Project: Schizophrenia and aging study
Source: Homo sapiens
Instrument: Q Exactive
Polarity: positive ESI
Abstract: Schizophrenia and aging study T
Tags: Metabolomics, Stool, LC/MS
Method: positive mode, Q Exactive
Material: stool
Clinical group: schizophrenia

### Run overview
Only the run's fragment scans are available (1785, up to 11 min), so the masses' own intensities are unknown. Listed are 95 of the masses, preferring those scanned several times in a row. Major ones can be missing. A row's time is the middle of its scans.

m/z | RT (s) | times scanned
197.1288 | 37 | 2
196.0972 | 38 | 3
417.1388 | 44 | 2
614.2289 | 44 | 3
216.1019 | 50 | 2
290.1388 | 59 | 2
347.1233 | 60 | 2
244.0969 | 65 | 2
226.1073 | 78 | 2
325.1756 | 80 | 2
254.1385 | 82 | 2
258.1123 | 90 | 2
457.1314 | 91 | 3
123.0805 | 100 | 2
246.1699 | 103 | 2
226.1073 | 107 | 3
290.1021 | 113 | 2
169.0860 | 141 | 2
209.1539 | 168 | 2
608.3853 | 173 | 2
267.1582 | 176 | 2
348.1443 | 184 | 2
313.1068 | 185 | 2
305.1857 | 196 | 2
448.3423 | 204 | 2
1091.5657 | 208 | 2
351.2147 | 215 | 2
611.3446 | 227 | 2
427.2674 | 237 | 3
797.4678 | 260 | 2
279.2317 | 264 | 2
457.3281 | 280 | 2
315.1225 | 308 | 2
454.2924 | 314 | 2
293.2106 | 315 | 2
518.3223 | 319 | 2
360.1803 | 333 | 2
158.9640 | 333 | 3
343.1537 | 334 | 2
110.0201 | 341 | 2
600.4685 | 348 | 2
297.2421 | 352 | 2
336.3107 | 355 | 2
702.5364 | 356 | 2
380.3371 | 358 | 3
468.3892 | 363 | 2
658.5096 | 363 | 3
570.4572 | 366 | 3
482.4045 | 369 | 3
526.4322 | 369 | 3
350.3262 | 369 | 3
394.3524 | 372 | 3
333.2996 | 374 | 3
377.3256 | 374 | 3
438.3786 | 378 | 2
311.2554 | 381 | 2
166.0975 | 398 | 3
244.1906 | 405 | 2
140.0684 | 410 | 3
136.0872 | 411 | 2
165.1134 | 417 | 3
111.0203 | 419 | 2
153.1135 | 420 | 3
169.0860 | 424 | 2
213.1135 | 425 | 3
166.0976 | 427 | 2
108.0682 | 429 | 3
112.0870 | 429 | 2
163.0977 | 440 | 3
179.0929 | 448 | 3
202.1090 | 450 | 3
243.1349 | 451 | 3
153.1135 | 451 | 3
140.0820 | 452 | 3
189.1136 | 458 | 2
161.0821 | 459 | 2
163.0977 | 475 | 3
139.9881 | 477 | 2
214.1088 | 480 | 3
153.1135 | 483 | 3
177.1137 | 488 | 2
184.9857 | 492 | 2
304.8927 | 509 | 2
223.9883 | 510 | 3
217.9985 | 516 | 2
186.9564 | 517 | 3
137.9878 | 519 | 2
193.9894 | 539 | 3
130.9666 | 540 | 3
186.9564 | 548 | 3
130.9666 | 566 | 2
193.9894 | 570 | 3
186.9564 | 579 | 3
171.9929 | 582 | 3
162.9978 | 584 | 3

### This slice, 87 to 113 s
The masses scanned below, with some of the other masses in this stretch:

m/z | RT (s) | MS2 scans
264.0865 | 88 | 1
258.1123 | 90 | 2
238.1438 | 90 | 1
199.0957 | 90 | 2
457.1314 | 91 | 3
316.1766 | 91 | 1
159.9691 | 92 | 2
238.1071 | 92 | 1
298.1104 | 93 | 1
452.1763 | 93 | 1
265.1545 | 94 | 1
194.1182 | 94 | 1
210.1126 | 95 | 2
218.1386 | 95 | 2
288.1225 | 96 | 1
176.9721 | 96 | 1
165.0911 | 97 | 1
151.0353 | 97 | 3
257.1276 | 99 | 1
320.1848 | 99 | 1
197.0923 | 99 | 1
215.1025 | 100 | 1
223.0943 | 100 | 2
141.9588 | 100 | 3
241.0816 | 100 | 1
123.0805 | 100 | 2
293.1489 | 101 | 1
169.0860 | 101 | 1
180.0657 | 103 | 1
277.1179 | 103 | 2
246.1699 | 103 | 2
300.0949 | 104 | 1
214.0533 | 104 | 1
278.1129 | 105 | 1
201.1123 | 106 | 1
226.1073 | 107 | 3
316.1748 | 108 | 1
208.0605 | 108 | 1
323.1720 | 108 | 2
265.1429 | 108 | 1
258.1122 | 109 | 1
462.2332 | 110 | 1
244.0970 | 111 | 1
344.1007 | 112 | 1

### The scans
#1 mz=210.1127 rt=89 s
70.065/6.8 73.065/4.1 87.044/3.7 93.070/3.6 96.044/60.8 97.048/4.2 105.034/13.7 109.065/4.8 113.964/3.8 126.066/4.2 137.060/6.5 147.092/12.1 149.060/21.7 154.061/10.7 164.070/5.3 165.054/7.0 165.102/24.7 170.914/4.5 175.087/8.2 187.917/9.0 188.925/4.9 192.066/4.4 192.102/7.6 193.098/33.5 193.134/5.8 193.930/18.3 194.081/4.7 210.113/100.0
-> Ion formula C11H16NO3+; adduct and structure open.
Annotated peaks: 70.065 C4H8N+ (C7H8O3 lost); 73.065 C4H9O+ (C7H7NO2 lost); 87.044 C4H7O2+ (C7H9NO lost); 93.070 C7H9+ (C4H7NO3 lost); 96.044 C5H6NO+ (C6H10O2 lost); 105.034 C7H5O+ (C4H11NO2 lost); 109.065 C7H9O+ (C4H7NO2 lost); 137.060 C8H9O2+ (C3H7NO lost); 149.060 C9H9O2+ (C2H7NO lost); 164.070 C9H10NO2+ (C2H6O lost); 165.054 C9H9O3+ (C2H7N lost); 192.102 C11H14NO2+ (H2O lost); 194.081 C10H12NO3+ (CH4 lost); 210.113 C11H16NO3+ precursor

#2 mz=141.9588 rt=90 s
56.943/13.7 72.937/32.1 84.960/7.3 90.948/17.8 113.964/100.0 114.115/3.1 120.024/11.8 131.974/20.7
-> Likely inorganic or metal-containing ion.

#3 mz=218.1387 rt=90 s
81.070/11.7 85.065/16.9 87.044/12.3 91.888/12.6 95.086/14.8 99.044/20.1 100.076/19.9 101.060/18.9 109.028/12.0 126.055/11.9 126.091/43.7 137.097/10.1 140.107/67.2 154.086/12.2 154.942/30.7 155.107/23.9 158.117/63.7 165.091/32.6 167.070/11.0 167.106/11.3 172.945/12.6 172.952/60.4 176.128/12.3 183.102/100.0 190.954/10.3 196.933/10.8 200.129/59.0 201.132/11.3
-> Ion formula C10H20NO4+; adduct and structure open.
Annotated peaks: 81.070 C6H9+ (C4H11NO4 lost); 85.065 C5H9O+ (C5H11NO3 lost); 87.044 C4H7O2+ (C6H13NO2 lost); 95.086 C7H11+ (C3H9NO4 lost); 99.044 C5H7O2+ (C5H13NO2 lost); 100.076 C5H10NO+ (C5H10O3 lost); 101.060 C5H9O2+ (C5H11NO2 lost); 109.028 C6H5O2+; 126.091 C7H12NO+ (C3H8O3 lost); 137.097 C9H13O+; 140.107 C8H14NO+ (C2H6O3 lost); 154.086 C8H12NO2+; 155.107 C9H15O2+ (CH5NO2 lost); 158.117 C8H16NO2+ (C2H4O2 lost); 165.091 C10H13O2+ (2 H2O + NH3 lost); 176.128 C8H18NO3+ (C2H2O lost); 183.102 C10H15O3+ (H2O + NH3 lost); 200.129 C10H18NO3+ (H2O lost)

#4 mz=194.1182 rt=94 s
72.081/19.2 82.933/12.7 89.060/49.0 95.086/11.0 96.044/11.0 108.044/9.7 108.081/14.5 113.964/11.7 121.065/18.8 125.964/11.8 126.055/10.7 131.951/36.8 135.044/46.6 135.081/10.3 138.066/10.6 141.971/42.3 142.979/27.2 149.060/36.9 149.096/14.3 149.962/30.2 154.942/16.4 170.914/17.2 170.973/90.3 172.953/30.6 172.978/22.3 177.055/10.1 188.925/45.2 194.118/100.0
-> Best ion formula, uncertain: C11H16NO2+. This scan alone may not settle the call.

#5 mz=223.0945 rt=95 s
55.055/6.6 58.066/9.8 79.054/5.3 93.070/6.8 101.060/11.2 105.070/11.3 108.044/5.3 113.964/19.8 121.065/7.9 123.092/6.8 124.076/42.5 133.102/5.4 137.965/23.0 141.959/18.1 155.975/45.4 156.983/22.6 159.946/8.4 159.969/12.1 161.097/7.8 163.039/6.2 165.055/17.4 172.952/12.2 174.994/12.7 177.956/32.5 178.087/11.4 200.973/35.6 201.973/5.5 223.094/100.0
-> Likely inorganic or metal-containing ion. This scan alone may not settle the call.

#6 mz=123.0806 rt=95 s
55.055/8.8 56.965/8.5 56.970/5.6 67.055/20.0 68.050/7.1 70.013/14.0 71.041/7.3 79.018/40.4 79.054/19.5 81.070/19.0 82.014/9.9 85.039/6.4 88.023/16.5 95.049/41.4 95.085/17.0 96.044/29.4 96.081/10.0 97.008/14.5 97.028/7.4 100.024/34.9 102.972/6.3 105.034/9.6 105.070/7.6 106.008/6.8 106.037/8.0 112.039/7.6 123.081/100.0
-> Ion C8H11O+, likely [M+H]+ of C8H10O; structure open.

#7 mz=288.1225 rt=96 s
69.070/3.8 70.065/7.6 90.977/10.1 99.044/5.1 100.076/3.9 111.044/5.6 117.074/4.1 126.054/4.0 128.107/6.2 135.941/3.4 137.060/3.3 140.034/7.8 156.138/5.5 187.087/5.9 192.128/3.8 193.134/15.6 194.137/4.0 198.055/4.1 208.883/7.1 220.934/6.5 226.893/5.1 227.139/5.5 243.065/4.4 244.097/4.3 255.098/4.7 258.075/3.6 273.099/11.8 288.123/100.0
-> Best ion formula, uncertain: C16H18NO4+. This scan alone may not settle the call.

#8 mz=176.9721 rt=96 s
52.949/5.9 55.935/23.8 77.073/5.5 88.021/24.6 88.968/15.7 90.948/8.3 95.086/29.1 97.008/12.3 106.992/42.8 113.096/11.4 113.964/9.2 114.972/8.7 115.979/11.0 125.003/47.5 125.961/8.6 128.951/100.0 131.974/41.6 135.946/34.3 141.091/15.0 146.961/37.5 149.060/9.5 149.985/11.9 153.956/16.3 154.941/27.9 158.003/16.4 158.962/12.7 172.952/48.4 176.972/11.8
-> Likely inorganic or metal-containing ion.

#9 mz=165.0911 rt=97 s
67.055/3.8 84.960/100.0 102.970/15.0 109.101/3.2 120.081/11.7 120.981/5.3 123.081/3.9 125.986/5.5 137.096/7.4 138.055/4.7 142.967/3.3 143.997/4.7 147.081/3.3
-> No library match. No formula scored well. By mass alone: 137.096 C9H13O+, 120.081 C8H10N+.

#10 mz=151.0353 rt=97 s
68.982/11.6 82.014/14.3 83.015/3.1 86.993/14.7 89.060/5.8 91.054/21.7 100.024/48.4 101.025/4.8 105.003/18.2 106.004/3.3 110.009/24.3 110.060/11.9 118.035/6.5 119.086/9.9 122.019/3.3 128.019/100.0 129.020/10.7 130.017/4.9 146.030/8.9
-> Reads as magnesium adduct ion (MgC5H7N2O2+).

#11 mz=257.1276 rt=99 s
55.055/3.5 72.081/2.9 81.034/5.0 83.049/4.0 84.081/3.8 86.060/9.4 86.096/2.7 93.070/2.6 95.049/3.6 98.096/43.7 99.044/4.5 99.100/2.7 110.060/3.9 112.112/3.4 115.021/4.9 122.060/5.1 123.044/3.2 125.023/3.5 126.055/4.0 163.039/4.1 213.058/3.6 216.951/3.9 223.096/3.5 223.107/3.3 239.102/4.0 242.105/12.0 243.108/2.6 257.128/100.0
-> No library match. Candidate ion formulas, none certain: C7H21N4O4S+ 0.26. By mass alone: 126.055 C6H8NO2+, 123.044 C7H7O2+, 122.060 C7H8NO+, 112.112 C7H14N+, 110.060 C6H8NO+, 99.044 C5H7O2+, 98.096 C6H12N+, 95.049 C6H7O+, 93.070 C7H9+, 86.096 C5H12N+, 86.060 C4H8NO+, 84.081 C5H10N+, 83.049 C5H7O+, 81.034 C5H5O+, 72.081 C4H10N+, 55.055 C4H7+.

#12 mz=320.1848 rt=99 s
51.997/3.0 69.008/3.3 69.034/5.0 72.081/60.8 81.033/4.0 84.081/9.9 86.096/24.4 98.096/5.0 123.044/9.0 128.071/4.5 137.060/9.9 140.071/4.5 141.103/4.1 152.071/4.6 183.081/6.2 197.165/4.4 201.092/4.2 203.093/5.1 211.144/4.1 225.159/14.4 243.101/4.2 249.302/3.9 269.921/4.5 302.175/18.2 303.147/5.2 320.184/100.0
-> Formula only (level 4): ion C18H26NO4+; adduct uncertain.
Annotated peaks: 69.034 C4H5O+; 72.081 C4H10N+; 81.033 C5H5O+; 84.081 C5H10N+; 86.096 C5H12N+; 98.096 C6H12N+; 123.044 C7H7O2+ (C11H19NO2 lost); 128.071 C6H10NO2+ (C12H16O2 lost); 137.060 C8H9O2+ (C10H17NO2 lost); 140.071 C7H10NO2+ (C11H16O2 lost); 152.071 C8H10NO2+ (C10H16O2 lost); 201.092 C13H13O2+ (C5H13NO2 lost); 243.101 C15H15O3+; 302.175 C18H24NO3+ (H2O lost); 320.184 C18H26NO4+ precursor

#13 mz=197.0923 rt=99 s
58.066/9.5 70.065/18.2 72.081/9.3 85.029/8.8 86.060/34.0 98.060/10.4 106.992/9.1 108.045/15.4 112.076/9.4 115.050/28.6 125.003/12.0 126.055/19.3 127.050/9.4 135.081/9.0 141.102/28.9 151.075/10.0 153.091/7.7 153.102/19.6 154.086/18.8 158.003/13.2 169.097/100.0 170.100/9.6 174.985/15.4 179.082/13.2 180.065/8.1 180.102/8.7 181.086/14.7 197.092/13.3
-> Ion formula C9H13N2O3+; adduct and structure open.
Annotated peaks: 58.066 C3H8N+ (C6H5NO3 lost); 70.065 C4H8N+ (C5H5NO3 lost); 72.081 C4H10N+ (C5H3NO3 lost); 85.029 C4H5O2+ (C5H8N2O lost); 86.060 C4H8NO+ (C5H5NO2 lost); 98.060 C5H8NO+ (C4H5NO2 lost); 108.045 C6H6NO+ (C3H7NO2 lost); 112.076 C6H10NO+ (C3H3NO2 lost); 115.050 C4H7N2O2+ (C5H6O lost); 126.055 C6H8NO2+ (C3H5NO lost); 127.050 C5H7N2O2+ (C4H6O lost); 141.102 C7H13N2O+ (C2O2 lost); 153.102 C8H13N2O+ (CO2 lost); 154.086 C8H12NO2+ (HNCO lost); 169.097 C8H13N2O2+ (CO lost); 179.082 C9H11N2O2+ (H2O lost); 180.065 C9H10NO3+ (NH3 lost); 197.092 C9H13N2O3+ precursor

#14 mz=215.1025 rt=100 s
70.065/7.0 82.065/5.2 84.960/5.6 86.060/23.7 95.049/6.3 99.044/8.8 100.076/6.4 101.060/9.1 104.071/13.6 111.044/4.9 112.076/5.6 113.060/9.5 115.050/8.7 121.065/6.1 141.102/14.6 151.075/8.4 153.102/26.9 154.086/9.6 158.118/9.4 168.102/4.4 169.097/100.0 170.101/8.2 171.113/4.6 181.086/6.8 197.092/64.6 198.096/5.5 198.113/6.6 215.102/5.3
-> Ion C9H15N2O4+, likely [M+H]+ of C9H14N2O4; structure open.
Annotated peaks: 70.065 C4H8N+ (C5H7NO4 lost); 82.065 C5H8N+ (C4H7NO4 lost); 86.060 C4H8NO+ (C5H7NO3 lost); 95.049 C6H7O+ (C3H8N2O3 lost); 99.044 C5H7O2+ (C4H8N2O2 lost); 100.076 C5H10NO+ (C4H5NO3 lost); 101.060 C5H9O2+ (C4H6N2O2 lost); 104.071 C4H10NO2+ (C5H5NO2 lost); 111.044 C6H7O2+ (C3H8N2O2 lost); 112.076 C6H10NO+ (C3H5NO3 lost); 113.060 C6H9O2+ (C3H6N2O2 lost); 115.050 C4H7N2O2+ (C5H8O2 lost); 121.065 C8H9O+ (CH6N2O3 lost); 141.102 C7H13N2O+ (C2H2O3 lost); 153.102 C8H13N2O+ (CH2O3 lost); 154.086 C8H12NO2+ (CH3NO2 lost); 169.097 C8H13N2O2+ (CH2O2 lost); 171.113 C8H15N2O2+ (CO2 lost); 197.092 C9H13N2O3+ (H2O lost); 215.102 C9H15N2O4+ precursor

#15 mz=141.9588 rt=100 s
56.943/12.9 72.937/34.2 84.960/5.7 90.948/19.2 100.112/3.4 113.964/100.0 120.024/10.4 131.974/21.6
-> Likely inorganic or metal-containing ion.

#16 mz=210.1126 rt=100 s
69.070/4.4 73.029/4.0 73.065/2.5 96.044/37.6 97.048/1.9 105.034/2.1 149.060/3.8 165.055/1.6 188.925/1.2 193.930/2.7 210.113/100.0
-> Best ion formula, uncertain: C11H16NO3+.
Annotated peaks: 69.070 C5H9+ (C6H7NO3 lost); 73.029 C3H5O2+ (C8H11NO lost); 73.065 C4H9O+ (C7H7NO2 lost); 96.044 C5H6NO+ (C6H10O2 lost); 105.034 C7H5O+ (C4H11NO2 lost); 149.060 C9H9O2+ (C2H7NO lost); 165.055 C9H9O3+ (C2H7N lost); 210.113 C11H16NO3+ precursor

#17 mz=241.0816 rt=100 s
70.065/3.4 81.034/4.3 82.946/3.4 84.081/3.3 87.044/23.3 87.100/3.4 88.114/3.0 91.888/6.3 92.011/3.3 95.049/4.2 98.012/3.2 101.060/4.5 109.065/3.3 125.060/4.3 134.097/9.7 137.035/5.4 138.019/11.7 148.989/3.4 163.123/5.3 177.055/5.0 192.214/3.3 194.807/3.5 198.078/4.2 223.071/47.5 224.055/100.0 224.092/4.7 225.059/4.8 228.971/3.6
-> Ion C10H13N2O5+, likely [M+H]+ of C10H12N2O5; structure open.
Annotated peaks: 81.034 C5H5O+ (C5H8N2O4 lost); 87.044 C4H7O2+ (C6H6N2O3 lost); 95.049 C6H7O+ (C4H6N2O4 lost); 101.060 C5H9O2+ (C5H4N2O3 lost); 125.060 C7H9O2+ (C3H4N2O3 lost); 134.097 C9H12N+ (CHNO5 lost); 137.035 C6H5N2O2+ (C4H8O3 lost); 138.019 C6H4NO3+ (C4H9NO2 lost); 223.071 C10H11N2O4+ (H2O lost); 224.055 C10H10NO5+ (NH3 lost)

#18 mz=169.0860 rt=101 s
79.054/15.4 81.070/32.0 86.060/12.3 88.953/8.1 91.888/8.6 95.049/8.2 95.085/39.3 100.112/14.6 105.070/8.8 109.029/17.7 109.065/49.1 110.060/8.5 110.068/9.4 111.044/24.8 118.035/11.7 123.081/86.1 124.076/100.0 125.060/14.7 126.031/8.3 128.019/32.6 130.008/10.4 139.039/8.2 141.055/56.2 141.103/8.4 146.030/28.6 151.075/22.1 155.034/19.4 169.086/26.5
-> Ion C9H13O3+, likely [M+H]+ of C9H12O3; structure open.
Annotated peaks: 79.054 C6H7+ (C3H6O3 lost); 81.070 C6H9+ (C3H4O3 lost); 95.049 C6H7O+ (C3H6O2 lost); 95.085 C7H11+ (C2H2O3 lost); 105.070 C8H9+ (CH2O2 + H2O lost); 109.029 C6H5O2+ (C3H8O lost); 109.065 C7H9O+ (C2H4O2 lost); 111.044 C6H7O2+ (C3H6O lost); 123.081 C8H11O+ (CH2O2 lost); 125.060 C7H9O2+ (C2H4O lost); 139.039 C7H7O3+ (C2H6 lost); 141.055 C7H9O3+ (C2H4 lost); 151.075 C9H11O2+ (H2O lost); 169.086 C9H13O3+ precursor

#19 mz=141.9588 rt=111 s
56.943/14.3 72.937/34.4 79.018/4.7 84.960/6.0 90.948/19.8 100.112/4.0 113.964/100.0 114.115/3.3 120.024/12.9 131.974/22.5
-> Likely inorganic or metal-containing ion.

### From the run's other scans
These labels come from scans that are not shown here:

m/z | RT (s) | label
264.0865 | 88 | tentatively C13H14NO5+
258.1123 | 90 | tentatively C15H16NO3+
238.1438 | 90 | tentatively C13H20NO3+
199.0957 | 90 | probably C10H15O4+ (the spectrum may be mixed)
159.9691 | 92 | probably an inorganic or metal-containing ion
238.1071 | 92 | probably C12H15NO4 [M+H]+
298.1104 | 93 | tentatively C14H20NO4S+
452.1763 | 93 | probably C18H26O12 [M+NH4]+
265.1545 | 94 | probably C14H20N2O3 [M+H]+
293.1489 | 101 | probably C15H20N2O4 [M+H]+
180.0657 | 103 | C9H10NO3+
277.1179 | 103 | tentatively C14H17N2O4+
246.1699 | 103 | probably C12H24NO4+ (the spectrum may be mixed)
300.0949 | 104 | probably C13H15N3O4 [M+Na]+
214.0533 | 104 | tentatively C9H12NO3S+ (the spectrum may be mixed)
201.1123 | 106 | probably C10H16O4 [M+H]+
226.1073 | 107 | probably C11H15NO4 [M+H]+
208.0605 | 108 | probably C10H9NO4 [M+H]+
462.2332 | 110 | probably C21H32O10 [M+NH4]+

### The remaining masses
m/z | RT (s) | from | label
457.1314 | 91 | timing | probably [M+Na]+ of the molecule that gives 452.1763 (C18H26O12)
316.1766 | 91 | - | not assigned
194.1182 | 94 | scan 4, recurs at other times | tentatively C11H16NO2+ (perhaps background, or a peak's tail)
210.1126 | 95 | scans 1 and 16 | C11H16NO3+
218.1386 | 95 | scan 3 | C10H20NO4+
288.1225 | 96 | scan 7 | tentatively C16H18NO4+
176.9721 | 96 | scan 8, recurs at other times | probably an inorganic or metal-containing ion (perhaps background, or a peak's tail)
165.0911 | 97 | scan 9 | not assigned
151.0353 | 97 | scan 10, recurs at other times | probably a magnesium adduct ion (perhaps background, or a peak's tail)
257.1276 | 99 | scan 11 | not assigned
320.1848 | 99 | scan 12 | C18H26NO4+
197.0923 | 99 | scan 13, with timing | probably [M+H-H2O]+ of the molecule that gives 215.1025 (C9H14N2O4)
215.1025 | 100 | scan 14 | probably C9H14N2O4 [M+H]+
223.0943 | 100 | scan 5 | probably an inorganic or metal-containing ion
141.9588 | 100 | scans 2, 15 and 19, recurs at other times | probably an inorganic or metal-containing ion (perhaps background, or a peak's tail)
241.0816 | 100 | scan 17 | probably C10H12N2O5 [M+H]+
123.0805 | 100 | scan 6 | probably C8H10O [M+H]+
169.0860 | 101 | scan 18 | probably C9H12O3 [M+H]+
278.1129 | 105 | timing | probably [M+H]+ of the molecule that gives 300.0949 (C13H15N3O4)
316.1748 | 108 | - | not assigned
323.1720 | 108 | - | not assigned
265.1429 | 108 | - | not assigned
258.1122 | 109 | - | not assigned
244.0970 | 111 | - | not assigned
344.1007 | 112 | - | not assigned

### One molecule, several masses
- At 93 s, 2 masses probably come from one molecule, C18H26O12: 452.1763 [M+NH4]+ and 457.1314 [M+Na]+.
- At 100 s, 2 masses probably come from one molecule, C9H14N2O4: 215.1025 [M+H]+ and 197.0923 [M+H-H2O]+.
- At 104 s, 2 masses probably come from one molecule, C13H15N3O4: 300.0949 [M+Na]+ and 278.1129 [M+H]+.